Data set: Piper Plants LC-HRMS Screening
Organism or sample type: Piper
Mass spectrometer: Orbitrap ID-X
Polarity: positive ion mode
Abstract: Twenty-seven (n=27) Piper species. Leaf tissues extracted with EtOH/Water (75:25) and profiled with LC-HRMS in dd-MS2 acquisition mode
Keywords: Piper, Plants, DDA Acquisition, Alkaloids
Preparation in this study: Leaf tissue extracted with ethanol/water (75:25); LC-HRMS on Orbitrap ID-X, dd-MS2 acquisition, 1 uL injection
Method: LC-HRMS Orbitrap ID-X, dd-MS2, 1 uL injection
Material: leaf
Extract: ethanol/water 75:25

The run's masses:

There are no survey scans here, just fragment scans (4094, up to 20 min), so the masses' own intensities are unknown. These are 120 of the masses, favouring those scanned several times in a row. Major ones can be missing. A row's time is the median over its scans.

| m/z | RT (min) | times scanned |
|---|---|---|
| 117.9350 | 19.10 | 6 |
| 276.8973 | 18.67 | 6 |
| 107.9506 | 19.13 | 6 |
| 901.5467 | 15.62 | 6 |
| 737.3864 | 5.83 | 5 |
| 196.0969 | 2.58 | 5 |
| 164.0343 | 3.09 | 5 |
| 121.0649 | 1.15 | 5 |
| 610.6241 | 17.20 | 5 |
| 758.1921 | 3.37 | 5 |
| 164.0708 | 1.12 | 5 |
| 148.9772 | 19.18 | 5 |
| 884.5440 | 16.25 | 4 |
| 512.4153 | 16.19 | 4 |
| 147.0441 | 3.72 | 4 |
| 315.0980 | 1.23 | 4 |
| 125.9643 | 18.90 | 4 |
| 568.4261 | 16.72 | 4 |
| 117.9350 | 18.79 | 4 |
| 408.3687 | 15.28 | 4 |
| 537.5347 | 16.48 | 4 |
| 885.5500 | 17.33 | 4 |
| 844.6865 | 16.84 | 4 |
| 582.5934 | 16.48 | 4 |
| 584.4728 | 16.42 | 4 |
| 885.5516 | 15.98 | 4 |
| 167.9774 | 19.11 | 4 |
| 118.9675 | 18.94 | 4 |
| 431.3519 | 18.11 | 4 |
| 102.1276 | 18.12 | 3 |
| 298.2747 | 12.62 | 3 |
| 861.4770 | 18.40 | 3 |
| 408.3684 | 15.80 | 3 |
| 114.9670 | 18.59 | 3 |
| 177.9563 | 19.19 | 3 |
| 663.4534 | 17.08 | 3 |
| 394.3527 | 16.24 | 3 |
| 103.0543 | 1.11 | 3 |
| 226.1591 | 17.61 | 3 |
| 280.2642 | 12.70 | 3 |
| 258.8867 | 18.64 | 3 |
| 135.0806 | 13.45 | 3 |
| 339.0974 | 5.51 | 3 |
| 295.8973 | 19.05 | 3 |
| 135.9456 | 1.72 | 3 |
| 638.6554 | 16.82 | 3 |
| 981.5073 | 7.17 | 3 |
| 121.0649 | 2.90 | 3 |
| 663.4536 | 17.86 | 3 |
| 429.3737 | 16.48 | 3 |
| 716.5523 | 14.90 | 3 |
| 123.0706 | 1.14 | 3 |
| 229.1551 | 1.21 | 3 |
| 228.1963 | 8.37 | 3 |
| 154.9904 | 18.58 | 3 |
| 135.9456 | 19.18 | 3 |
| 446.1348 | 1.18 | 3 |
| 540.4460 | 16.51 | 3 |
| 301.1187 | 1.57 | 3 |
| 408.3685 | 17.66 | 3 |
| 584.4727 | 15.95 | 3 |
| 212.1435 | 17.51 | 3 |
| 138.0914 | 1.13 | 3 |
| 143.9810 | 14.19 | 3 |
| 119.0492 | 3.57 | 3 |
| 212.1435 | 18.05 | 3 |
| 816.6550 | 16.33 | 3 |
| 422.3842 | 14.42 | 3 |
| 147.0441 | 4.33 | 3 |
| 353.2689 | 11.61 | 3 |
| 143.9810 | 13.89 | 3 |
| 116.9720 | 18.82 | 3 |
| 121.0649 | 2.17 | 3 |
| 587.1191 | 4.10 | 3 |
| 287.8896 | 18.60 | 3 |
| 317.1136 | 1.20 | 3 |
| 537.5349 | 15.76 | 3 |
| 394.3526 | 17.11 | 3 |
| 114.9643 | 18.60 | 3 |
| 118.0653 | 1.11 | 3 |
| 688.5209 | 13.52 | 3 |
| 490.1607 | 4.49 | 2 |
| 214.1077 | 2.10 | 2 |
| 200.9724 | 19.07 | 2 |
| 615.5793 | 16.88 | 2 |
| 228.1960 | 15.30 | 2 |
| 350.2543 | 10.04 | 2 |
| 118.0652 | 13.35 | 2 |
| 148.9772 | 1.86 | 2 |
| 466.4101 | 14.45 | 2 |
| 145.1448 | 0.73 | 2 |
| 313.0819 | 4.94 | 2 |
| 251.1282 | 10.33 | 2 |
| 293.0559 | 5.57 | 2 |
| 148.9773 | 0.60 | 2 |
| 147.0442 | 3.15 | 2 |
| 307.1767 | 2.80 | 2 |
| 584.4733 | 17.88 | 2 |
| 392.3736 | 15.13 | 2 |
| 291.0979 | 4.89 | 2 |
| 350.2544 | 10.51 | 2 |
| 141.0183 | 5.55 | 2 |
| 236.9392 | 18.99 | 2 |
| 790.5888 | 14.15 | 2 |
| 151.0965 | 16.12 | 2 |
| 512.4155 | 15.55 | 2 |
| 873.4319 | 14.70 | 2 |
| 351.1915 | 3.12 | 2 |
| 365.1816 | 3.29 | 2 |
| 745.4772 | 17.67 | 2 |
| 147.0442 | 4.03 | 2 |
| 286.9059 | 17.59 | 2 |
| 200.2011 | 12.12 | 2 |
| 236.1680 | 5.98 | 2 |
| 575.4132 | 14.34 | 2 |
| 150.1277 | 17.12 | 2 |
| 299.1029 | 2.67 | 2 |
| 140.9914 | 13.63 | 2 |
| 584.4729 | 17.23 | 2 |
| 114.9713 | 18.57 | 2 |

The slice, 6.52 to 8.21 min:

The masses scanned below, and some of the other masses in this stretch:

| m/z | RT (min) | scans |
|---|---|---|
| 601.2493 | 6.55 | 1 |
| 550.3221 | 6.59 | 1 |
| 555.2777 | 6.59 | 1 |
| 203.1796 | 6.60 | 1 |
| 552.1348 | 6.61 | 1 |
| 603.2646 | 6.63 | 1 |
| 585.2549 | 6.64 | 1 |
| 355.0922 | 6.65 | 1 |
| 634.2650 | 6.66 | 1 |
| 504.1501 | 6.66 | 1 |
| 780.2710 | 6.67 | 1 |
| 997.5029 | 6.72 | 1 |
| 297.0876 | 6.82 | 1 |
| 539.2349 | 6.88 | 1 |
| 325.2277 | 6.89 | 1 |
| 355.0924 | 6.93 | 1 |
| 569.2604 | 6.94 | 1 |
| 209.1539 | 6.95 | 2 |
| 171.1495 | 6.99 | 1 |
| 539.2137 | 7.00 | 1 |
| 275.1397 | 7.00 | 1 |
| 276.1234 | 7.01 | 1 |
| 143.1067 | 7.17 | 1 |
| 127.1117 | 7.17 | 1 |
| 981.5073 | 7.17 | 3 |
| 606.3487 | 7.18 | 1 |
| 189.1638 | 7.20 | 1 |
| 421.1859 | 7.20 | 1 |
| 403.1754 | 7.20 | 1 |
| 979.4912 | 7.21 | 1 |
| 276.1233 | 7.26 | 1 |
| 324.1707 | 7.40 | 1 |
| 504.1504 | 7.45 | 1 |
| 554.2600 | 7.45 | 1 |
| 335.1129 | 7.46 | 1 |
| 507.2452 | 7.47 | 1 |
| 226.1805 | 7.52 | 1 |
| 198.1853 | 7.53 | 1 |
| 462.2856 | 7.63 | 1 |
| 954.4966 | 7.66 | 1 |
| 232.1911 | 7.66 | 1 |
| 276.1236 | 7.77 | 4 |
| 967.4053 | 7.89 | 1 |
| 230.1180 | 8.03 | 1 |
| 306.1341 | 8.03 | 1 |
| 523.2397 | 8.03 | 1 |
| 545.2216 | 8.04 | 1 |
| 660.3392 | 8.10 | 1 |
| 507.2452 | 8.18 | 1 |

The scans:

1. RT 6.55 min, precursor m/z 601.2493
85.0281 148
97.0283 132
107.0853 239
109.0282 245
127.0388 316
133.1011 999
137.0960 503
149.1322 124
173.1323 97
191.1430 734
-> Ion formula C28H41O14+; adduct and structure open.
Annotated peaks:
  191.1430 = C13H19O+
  173.1323 = C13H17+
  149.1322 = C11H17+
  137.0960 = C9H13O+
  133.1011 = C10H13+
  127.0388 = C6H7O3+
  109.0282 = C6H5O2+
  107.0853 = C8H11+
  97.0283 = C5H5O2+
  85.0281 = C4H5O2+

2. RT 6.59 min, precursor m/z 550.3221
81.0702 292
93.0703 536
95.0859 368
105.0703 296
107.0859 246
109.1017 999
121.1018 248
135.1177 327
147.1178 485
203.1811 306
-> Ion C26H48NO11+, likely [M+NH4]+ of C26H44O11; structure open. Class: Prenol lipids.
Annotated peaks:
  121.1018 = C9H13+
  109.1017 = C8H13+
  107.0859 = C8H11+
  105.0703 = C8H9+
  95.0859 = C7H11+
  93.0703 = C7H9+
  81.0702 = C6H9+

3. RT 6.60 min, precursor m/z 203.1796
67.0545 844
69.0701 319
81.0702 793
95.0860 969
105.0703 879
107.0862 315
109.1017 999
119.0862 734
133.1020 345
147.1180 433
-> Ion formula C15H23+; adduct and structure open.
Annotated peaks:
  133.1020 = C10H13+ (C5H10 lost)
  119.0862 = C9H11+ (C6H12 lost)
  109.1017 = C8H13+ (C7H10 lost)
  107.0862 = C8H11+ (C7H12 lost)
  105.0703 = C8H9+ (C7H14 lost)
  95.0860 = C7H11+
  81.0702 = C6H9+
  69.0701 = C5H9+
  67.0545 = C5H7+

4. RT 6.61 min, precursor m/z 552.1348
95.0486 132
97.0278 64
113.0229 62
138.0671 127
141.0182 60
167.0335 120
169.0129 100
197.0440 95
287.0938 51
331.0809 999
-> Formula only (level 4): ion C24H26NO14+; adduct uncertain.
Annotated peaks:
  331.0809 = C17H15O7+
  197.0440 = C9H9O5+
  169.0129 = C7H5O5+
  167.0335 = C8H7O4+
  141.0182 = C6H5O4+
  138.0671 = C8H10O2+•
  113.0229 = C5H5O3+
  97.0278 = C5H5O2+
  95.0486 = C6H7O+

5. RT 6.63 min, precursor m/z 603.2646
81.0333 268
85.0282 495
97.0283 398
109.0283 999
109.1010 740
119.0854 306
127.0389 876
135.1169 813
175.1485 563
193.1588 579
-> Ion formula C28H43O14+; adduct and structure open.
Annotated peaks:
  193.1588 = C13H21O+
  175.1485 = C13H19+
  135.1169 = C10H15+
  127.0389 = C6H7O3+
  119.0854 = C9H11+
  109.1010 = C8H13+
  109.0283 = C6H5O2+
  97.0283 = C5H5O2+
  85.0282 = C4H5O2+
  81.0333 = C5H5O+

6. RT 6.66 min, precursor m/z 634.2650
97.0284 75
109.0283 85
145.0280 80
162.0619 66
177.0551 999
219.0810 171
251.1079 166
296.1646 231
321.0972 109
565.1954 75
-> Fragments with one fitting formula: 109.0283 C6H5O2+, 97.0284 C5H5O2+.

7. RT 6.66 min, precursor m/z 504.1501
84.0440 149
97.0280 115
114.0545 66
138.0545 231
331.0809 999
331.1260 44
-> Level 4: C24H26NO11+.
Annotated peaks:
  331.0809 = C17H15O7+
  97.0280 = C5H5O2+

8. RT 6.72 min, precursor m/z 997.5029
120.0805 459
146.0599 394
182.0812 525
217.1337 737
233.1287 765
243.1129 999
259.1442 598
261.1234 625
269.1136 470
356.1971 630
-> Tentative composition C52H69N8O12+.
Annotated peaks:
  356.1971 = C20H26N3O3+
  261.1234 = C14H17N2O3+
  259.1442 = C15H19N2O2+
  243.1129 = C14H15N2O2+
  233.1287 = C13H17N2O2+
  217.1337 = C13H17N2O+
  182.0812 = C9H12NO3+
  146.0599 = C9H8NO+
  120.0805 = C8H10N+

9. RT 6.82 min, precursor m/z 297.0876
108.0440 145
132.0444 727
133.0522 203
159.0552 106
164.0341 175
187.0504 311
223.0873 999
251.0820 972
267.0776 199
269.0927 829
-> Tentative composition C16H13N2O4+.
Annotated peaks:
  269.0927 = C15H13N2O3+ (CO lost)
  251.0820 = C15H11N2O2+ (CH2O2 lost)
  223.0873 = C14H11N2O+ (C2H2O3 lost)
  187.0504 = C10H7N2O2+
  164.0341 = C8H6NO3+
  159.0552 = C9H7N2O+
  133.0522 = C8H7NO+•
  132.0444 = C8H6NO+
  108.0440 = C6H6NO+

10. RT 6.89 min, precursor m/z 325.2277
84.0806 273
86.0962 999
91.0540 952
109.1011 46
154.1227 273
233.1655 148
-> Ion formula C21H29N2O+; adduct and structure open. Class: Carboxylic acids and derivatives.
Annotated peaks:
  233.1655 = C14H21N2O+ (C7H8 lost)
  154.1227 = C9H16NO+
  109.1011 = C8H13+
  91.0540 = C7H7+
  86.0962 = C5H12N+
  84.0806 = C5H10N+

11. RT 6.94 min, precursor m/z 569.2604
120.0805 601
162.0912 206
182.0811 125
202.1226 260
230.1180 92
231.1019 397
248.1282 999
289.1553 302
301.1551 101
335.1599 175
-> Tentative composition C29H37N4O8+.
Annotated peaks:
  335.1599 = C17H23N2O5+
  301.1551 = C17H21N2O3+
  289.1553 = C16H21N2O3+
  248.1282 = C14H18NO3+
  231.1019 = C14H15O3+
  230.1180 = C14H16NO2+
  202.1226 = C13H16NO+
  182.0811 = C9H12NO3+
  162.0912 = C10H12NO+
  120.0805 = C8H10N+

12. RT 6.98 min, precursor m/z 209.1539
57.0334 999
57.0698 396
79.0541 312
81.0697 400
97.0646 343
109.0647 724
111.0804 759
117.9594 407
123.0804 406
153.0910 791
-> Ion formula C13H21O2+; adduct and structure open.
Annotated peaks:
  153.0910 = C9H13O2+ (C4H8 lost)
  123.0804 = C8H11O+ (C5H10O lost)
  111.0804 = C7H11O+ (C6H10O lost)
  109.0647 = C7H9O+
  97.0646 = C6H9O+
  81.0697 = C6H9+
  79.0541 = C6H7+
  57.0698 = C4H9+
  57.0334 = C3H5O+

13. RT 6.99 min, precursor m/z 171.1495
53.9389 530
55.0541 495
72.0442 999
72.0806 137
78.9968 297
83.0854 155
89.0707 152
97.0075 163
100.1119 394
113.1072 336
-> Ion C9H19N2O+, likely [M+H]+ of C9H18N2O; structure open.
Annotated peaks:
  113.1072 = C6H13N2+ (C3H6O lost)
  100.1119 = C6H14N+ (C3H5NO lost)
  89.0707 = C3H9N2O+ (C6H10 lost)
  83.0854 = C6H11+ (C3H8N2O lost)
  72.0806 = C4H10N+ (C5H9NO lost)
  72.0442 = C3H6NO+ (C6H13N lost)
  55.0541 = C4H7+
Ranked candidates for C9H18N2O [M+H]+:
  3-Cyclohexyl-1,1-dimethylurea, CN(C)C(=O)NC1CCCCC1: 0.26
  something else: 0.74

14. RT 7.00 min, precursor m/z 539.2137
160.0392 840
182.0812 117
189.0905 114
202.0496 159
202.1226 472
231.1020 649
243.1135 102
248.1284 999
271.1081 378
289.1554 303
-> Formula candidates: C27H31N4O8+, score 0.09.

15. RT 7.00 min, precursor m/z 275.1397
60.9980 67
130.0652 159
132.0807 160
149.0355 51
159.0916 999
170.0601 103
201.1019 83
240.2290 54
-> [M+H]+ of C15H18N2O3; best candidate, uncertain: ethyl (2S)-2-acetamido-3-(1H-indol-3-yl)propanoate, CCOC(=O)C(Cc1c[nH]c2ccccc12)NC(C)=O. Class: Carboxylic acids and derivatives.
Annotated peaks:
  201.1019 = C12H13N2O+ (C3H6O2 lost)
  170.0601 = C11H8NO+
  159.0916 = C10H11N2+
  132.0807 = C9H10N+
  130.0652 = C9H8N+
Ranked candidates for C15H18N2O3 [M+H]+:
  ethyl (2S)-2-acetamido-3-(1H-indol-3-yl)propanoate, CCOC(=O)C(Cc1c[nH]c2ccccc12)NC(C)=O: 0.57
  something else: 0.43

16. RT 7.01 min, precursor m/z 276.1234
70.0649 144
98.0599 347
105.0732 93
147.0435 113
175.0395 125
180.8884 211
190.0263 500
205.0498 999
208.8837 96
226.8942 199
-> Ion C15H18NO4+, likely [M+H]+ of C15H17NO4; structure open.
Annotated peaks:
  205.0498 = C11H9O4+ (C4H9N lost)
  190.0263 = C10H6O4+•
  175.0395 = C10H7O3+
  147.0435 = C9H7O2+
  98.0599 = C5H8NO+
  70.0649 = C4H8N+
Ranked candidates for C15H17NO4 [M+H]+:
  COc1cc2c(cc1C=CC(=O)N1CCCC1)OCO2: 0.20
  COc1cc(C=CC(=O)N2CCCC2)cc2c1OCO2: 0.05
  something else: 0.75

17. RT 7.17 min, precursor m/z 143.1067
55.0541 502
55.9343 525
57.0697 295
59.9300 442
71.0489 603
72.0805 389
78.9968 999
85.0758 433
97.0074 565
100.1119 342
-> Ion formula C8H15O2+; adduct and structure open. Much of the strong signal is not assigned to this ion.

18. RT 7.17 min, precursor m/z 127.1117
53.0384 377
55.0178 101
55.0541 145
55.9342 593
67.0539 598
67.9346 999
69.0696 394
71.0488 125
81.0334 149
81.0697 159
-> Ion formula C8H15O+; adduct and structure open. Class: Organooxygen compounds.
Annotated peaks:
  81.0697 = C6H9+ (C2H6O lost)
  71.0488 = C4H7O+ (C4H8 lost)
  69.0696 = C5H9+ (C3H6O lost)
  67.0539 = C5H7+ (C3H8O lost)
  55.0541 = C4H7+ (C4H8O lost)
  55.0178 = C3H3O+ (C5H12 lost)
  53.0384 = C4H5+ (C4H10O lost)
Ranked candidates for C8H14O [M+H]+:
  sulcatone, CC(=O)CCC=C(C)C: 0.16
  5-Methyl-5-hepten-2-one, CC=C(C)CCC(C)=O: 0.05
  oct-6-en-2-one, CC=CCCCC(C)=O: 0.04
  something else: 0.75

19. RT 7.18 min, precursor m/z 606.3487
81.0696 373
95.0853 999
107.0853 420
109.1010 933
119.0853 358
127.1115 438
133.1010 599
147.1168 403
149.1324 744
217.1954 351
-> Ion C29H52NO12+, likely [M+NH4]+ of C29H48O12; structure open. Class: Prenol lipids.
Annotated peaks:
  217.1954 = C16H25+
  149.1324 = C11H17+
  147.1168 = C11H15+
  133.1010 = C10H13+
  127.1115 = C8H15O+
  119.0853 = C9H11+
  109.1010 = C8H13+
  107.0853 = C8H11+
  95.0853 = C7H11+
  81.0696 = C6H9+

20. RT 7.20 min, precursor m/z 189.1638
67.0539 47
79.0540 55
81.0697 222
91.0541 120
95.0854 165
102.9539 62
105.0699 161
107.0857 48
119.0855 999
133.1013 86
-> Ion formula C14H21+; adduct and structure open.
Annotated peaks:
  133.1013 = C10H13+ (C4H8 lost)
  119.0855 = C9H11+ (C5H10 lost)
  107.0857 = C8H11+ (C6H10 lost)
  105.0699 = C8H9+ (C6H12 lost)
  95.0854 = C7H11+ (C7H10 lost)
  91.0541 = C7H7+ (C7H14 lost)
  81.0697 = C6H9+
  79.0540 = C6H7+
  67.0539 = C5H7+
Ranked candidates for C14H22O [M+H-H2O]+:
  C=CC=CC=CC=CC(O)CCCCC (in silico): 0.07
  something else: 0.93

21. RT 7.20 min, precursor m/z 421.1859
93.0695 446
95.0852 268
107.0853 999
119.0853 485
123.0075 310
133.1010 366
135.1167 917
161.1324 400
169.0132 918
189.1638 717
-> Ion C22H29O8+, likely [M+H]+ of C22H28O8; structure open.
Annotated peaks:
  189.1638 = C14H21+
  169.0132 = C7H5O5+
  161.1324 = C12H17+
  135.1167 = C10H15+
  133.1010 = C10H13+
  119.0853 = C9H11+
  107.0853 = C8H11+
  95.0852 = C7H11+
  93.0695 = C7H9+

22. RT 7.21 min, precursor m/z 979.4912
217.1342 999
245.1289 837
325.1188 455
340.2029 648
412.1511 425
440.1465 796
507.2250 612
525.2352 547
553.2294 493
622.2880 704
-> Unassigned.

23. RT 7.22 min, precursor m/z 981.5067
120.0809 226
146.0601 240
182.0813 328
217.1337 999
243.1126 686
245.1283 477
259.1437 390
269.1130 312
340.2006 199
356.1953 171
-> Fragments with one fitting formula: 120.0809 C8H10N+.

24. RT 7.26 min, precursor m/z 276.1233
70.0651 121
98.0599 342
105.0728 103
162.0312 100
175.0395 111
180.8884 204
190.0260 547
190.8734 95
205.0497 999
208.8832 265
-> Ion C15H18NO4+, likely [M+H]+ of C15H17NO4; structure open.
Annotated peaks:
  205.0497 = C11H9O4+ (C4H9N lost)
  190.0260 = C10H6O4+•
  175.0395 = C10H7O3+
  98.0599 = C5H8NO+
  70.0651 = C4H8N+
Ranked candidates for C15H17NO4 [M+H]+:
  COc1cc2c(cc1C=CC(=O)N1CCCC1)OCO2: 0.49
  COc1cc(C=CC(=O)N2CCCC2)cc2c1OCO2: 0.05
  something else: 0.46

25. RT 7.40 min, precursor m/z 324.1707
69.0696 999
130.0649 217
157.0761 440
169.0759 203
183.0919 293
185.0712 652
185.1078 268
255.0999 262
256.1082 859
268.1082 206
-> Formula C19H21N3O2, ion [M+H]+. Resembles neoechinulin A (C=CC(C)(C)c1[nH]c2ccccc2c1C=C1NC(=O)C(C)NC1=O) but not peak for peak; possibly an isomer. Alternative with the same formula: C=CC(C)(C)c1[nH]c2ccccc2c1Cc1[nH]c(=O)c(C)nc1O. Compound class: Carboxylic acids and derivatives.
Annotated peaks:
  268.1082 = C15H14N3O2+ (C4H8 lost)
  256.1082 = C14H14N3O2+ (C5H8 lost)
  255.0999 = C14H13N3O2+•
  185.1078 = C12H13N2+
  185.0712 = C11H9N2O+
  183.0919 = C12H11N2+
  169.0759 = C11H9N2+
  157.0761 = C10H9N2+
  130.0649 = C9H8N+
  69.0696 = C5H9+

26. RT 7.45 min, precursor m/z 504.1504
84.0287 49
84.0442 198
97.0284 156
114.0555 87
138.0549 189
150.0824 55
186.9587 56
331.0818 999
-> Level 4: C24H26NO11+.
Annotated peaks:
  331.0818 = C17H15O7+
  97.0284 = C5H5O2+

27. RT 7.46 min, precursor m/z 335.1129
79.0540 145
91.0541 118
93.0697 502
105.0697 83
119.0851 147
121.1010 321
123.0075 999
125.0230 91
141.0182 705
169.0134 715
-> Tentative composition C17H19O7+.
Annotated peaks:
  169.0134 = C7H5O5+
  141.0182 = C6H5O4+
  125.0230 = C6H5O3+
  121.1010 = C9H13+
  119.0851 = C9H11+
  105.0697 = C8H9+
  93.0697 = C7H9+
  91.0541 = C7H7+
  79.0540 = C6H7+

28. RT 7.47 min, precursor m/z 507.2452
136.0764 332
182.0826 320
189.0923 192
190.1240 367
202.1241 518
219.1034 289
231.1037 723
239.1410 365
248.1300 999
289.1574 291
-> Unknown.

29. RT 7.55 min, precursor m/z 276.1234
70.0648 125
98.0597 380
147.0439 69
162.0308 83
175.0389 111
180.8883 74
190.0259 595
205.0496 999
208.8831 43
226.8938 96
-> Ion C15H18NO4+, likely [M+H]+ of C15H17NO4; structure open.
Annotated peaks:
  205.0496 = C11H9O4+ (C4H9N lost)
  190.0259 = C10H6O4+•
  175.0389 = C10H7O3+
  147.0439 = C9H7O2+
  98.0597 = C5H8NO+
  70.0648 = C4H8N+
Ranked candidates for C15H17NO4 [M+H]+:
  COc1cc2c(cc1C=CC(=O)N1CCCC1)OCO2: 0.49
  COc1cc(C=CC(=O)N2CCCC2)cc2c1OCO2: 0.05
  something else: 0.46

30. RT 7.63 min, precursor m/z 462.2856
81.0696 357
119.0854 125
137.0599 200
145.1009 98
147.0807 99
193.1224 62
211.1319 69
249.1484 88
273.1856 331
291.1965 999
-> Ion C26H40NO6+, likely [M+NH4]+ of C26H36O6; structure open.
Annotated peaks:
  273.1856 = C18H25O2+
  249.1484 = C15H21O3+
  211.1319 = C12H19O3+
  193.1224 = C12H17O2+
  147.0807 = C10H11O+
  145.1009 = C11H13+
  137.0599 = C8H9O2+
  119.0854 = C9H11+
  81.0696 = C6H9+

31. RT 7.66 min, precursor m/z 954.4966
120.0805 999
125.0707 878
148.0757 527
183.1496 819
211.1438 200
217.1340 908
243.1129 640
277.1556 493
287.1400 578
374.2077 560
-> Fragments with one fitting formula: 125.0707 C6H9N2O+, 120.0805 C8H10N+.

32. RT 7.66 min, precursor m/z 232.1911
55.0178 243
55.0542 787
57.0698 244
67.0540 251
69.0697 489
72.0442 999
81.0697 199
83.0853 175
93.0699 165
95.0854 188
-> Ion C12H26NO3+, likely [M+H]+ of C12H25NO3; structure open.
Annotated peaks:
  95.0854 = C7H11+
  93.0699 = C7H9+
  83.0853 = C6H11+
  81.0697 = C6H9+
  72.0442 = C3H6NO+
  69.0697 = C5H9+
  67.0540 = C5H7+
  57.0698 = C4H9+
  55.0542 = C4H7+
  55.0178 = C3H3O+

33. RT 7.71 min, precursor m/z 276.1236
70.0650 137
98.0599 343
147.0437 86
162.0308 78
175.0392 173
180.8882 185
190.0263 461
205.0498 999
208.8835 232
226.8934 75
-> Ion C15H18NO4+, likely [M+H]+ of C15H17NO4; structure open.
Annotated peaks:
  205.0498 = C11H9O4+ (C4H9N lost)
  190.0263 = C10H6O4+•
  175.0392 = C10H7O3+
  147.0437 = C9H7O2+
  98.0599 = C5H8NO+
  70.0650 = C4H8N+
Ranked candidates for C15H17NO4 [M+H]+:
  COc1cc2c(cc1C=CC(=O)N1CCCC1)OCO2: 0.20
  COc1cc(C=CC(=O)N2CCCC2)cc2c1OCO2: 0.05
  something else: 0.75

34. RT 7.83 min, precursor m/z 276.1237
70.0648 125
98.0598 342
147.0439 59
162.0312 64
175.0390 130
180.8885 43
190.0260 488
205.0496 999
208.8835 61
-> Ion C15H18NO4+, likely [M+H]+ of C15H17NO4; structure open.
Annotated peaks:
  205.0496 = C11H9O4+ (C4H9N lost)
  190.0260 = C10H6O4+•
  175.0390 = C10H7O3+
  147.0439 = C9H7O2+
  98.0598 = C5H8NO+
  70.0648 = C4H8N+
Ranked candidates for C15H17NO4 [M+H]+:
  COc1cc2c(cc1C=CC(=O)N1CCCC1)OCO2: 0.49
  COc1cc(C=CC(=O)N2CCCC2)cc2c1OCO2: 0.05
  something else: 0.46

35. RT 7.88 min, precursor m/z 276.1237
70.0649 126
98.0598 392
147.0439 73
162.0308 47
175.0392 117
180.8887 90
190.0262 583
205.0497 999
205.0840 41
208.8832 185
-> Ion C15H18NO4+, likely [M+H]+ of C15H17NO4; structure open.
Annotated peaks:
  205.0497 = C11H9O4+ (C4H9N lost)
  190.0262 = C10H6O4+•
  175.0392 = C10H7O3+
  147.0439 = C9H7O2+
  98.0598 = C5H8NO+
  70.0649 = C4H8N+
Ranked candidates for C15H17NO4 [M+H]+:
  COc1cc2c(cc1C=CC(=O)N1CCCC1)OCO2: 0.49
  COc1cc(C=CC(=O)N2CCCC2)cc2c1OCO2: 0.05
  something else: 0.46

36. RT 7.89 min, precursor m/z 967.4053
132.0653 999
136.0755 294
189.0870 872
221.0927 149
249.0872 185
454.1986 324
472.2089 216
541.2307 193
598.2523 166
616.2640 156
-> Fragments with one fitting formula: 136.0755 C8H10NO+, 132.0653 C5H10NO3+.

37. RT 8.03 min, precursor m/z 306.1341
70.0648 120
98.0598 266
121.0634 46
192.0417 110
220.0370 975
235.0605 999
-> Ion formula C16H20NO5+; adduct and structure open.
Annotated peaks:
  235.0605 = C12H11O5+ (C4H9N lost)
  220.0370 = C11H8O5+•
  192.0417 = C10H8O4+•
  98.0598 = C5H8NO+
  70.0648 = C4H8N+

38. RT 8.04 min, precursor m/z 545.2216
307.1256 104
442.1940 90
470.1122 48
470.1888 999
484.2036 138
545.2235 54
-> Mass differences fit C2H5NO2 to 470.1888. Formula candidates: C30H33N4O4S+, score 0.08.

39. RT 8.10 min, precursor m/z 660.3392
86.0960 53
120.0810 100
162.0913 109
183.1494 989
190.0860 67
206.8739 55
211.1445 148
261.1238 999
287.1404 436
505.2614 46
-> Fragments with one fitting formula: 120.0810 C8H10N+, 86.0960 C5H12N+.

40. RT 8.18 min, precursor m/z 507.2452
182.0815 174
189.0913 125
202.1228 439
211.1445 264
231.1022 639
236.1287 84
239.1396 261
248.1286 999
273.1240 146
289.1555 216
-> No annotation.

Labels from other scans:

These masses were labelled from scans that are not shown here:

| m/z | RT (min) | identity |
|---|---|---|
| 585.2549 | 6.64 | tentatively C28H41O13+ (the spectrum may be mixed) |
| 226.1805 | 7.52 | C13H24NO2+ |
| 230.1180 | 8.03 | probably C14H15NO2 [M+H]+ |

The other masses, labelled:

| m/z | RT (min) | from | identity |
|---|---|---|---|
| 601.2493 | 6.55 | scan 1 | C28H41O14+ |
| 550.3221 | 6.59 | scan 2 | probably C26H44O11 [M+NH4]+ |
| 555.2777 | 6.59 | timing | probably [M+Na]+ of the molecule that gives 550.3221 (C26H44O11) |
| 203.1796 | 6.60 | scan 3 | C15H23+ |
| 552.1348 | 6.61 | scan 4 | C24H26NO14+ |
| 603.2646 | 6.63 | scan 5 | C28H43O14+ |
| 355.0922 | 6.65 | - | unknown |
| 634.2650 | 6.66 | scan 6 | unknown |
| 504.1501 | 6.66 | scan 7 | C24H26NO11+ |
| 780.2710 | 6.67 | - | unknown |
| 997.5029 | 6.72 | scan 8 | tentatively C52H69N8O12+ |
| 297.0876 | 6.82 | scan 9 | tentatively C16H13N2O4+ |
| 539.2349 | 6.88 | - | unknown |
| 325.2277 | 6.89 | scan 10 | C21H29N2O+ |
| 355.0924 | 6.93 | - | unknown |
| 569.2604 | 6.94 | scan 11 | tentatively C29H37N4O8+ |
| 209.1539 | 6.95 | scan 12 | C13H21O2+ |
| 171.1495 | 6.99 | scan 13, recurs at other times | probably C9H18N2O [M+H]+ (perhaps background, or a peak's tail) |
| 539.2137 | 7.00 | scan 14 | unknown |
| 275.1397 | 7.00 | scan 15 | tentatively ethyl (2S)-2-acetamido-3-(1H-indol-3-yl)propanoate, C15H18N2O3 [M+H]+ |
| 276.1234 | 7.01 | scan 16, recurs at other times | probably C15H17NO4 [M+H]+ (perhaps background, or a peak's tail) |
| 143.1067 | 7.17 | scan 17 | probably C8H15O2+ (the spectrum may be mixed) |
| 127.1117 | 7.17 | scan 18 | C8H15O+ |
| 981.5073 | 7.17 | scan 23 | unknown |
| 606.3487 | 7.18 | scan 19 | probably C29H48O12 [M+NH4]+ |
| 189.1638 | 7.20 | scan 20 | C14H21+ |
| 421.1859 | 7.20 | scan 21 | probably C22H28O8 [M+H]+ |
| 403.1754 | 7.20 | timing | probably [M+H-H2O]+ of the molecule that gives 421.1859 (C22H28O8) |
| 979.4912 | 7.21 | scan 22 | unknown |
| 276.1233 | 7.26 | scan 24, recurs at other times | probably C15H17NO4 [M+H]+ (perhaps background, or a peak's tail) |
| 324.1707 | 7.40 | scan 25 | tentatively neoechinulin A or an isomer, C19H21N3O2 [M+H]+ |
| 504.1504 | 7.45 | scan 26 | C24H26NO11+ |
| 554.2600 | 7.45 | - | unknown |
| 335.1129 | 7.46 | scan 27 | tentatively C17H19O7+ |
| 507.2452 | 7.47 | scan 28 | unknown |
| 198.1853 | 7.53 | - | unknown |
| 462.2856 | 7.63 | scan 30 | probably C26H36O6 [M+NH4]+ |
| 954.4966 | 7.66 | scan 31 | unknown |
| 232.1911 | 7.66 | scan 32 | probably C12H25NO3 [M+H]+ |
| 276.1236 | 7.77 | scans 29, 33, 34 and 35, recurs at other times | probably C15H17NO4 [M+H]+ (perhaps background, or a peak's tail) |
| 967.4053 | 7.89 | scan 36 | unknown |
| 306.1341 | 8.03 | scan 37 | C16H20NO5+ |
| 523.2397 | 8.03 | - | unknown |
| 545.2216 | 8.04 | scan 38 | unknown |
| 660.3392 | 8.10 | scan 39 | unknown |
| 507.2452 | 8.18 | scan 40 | unknown |

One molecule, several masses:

- At 6.59 min, 2 masses probably come from one molecule, C26H44O11: 550.3221 [M+NH4]+ and 555.2777 [M+Na]+.
- At 7.20 min, 2 masses probably come from one molecule, C22H28O8: 421.1859 [M+H]+ and 403.1754 [M+H-H2O]+.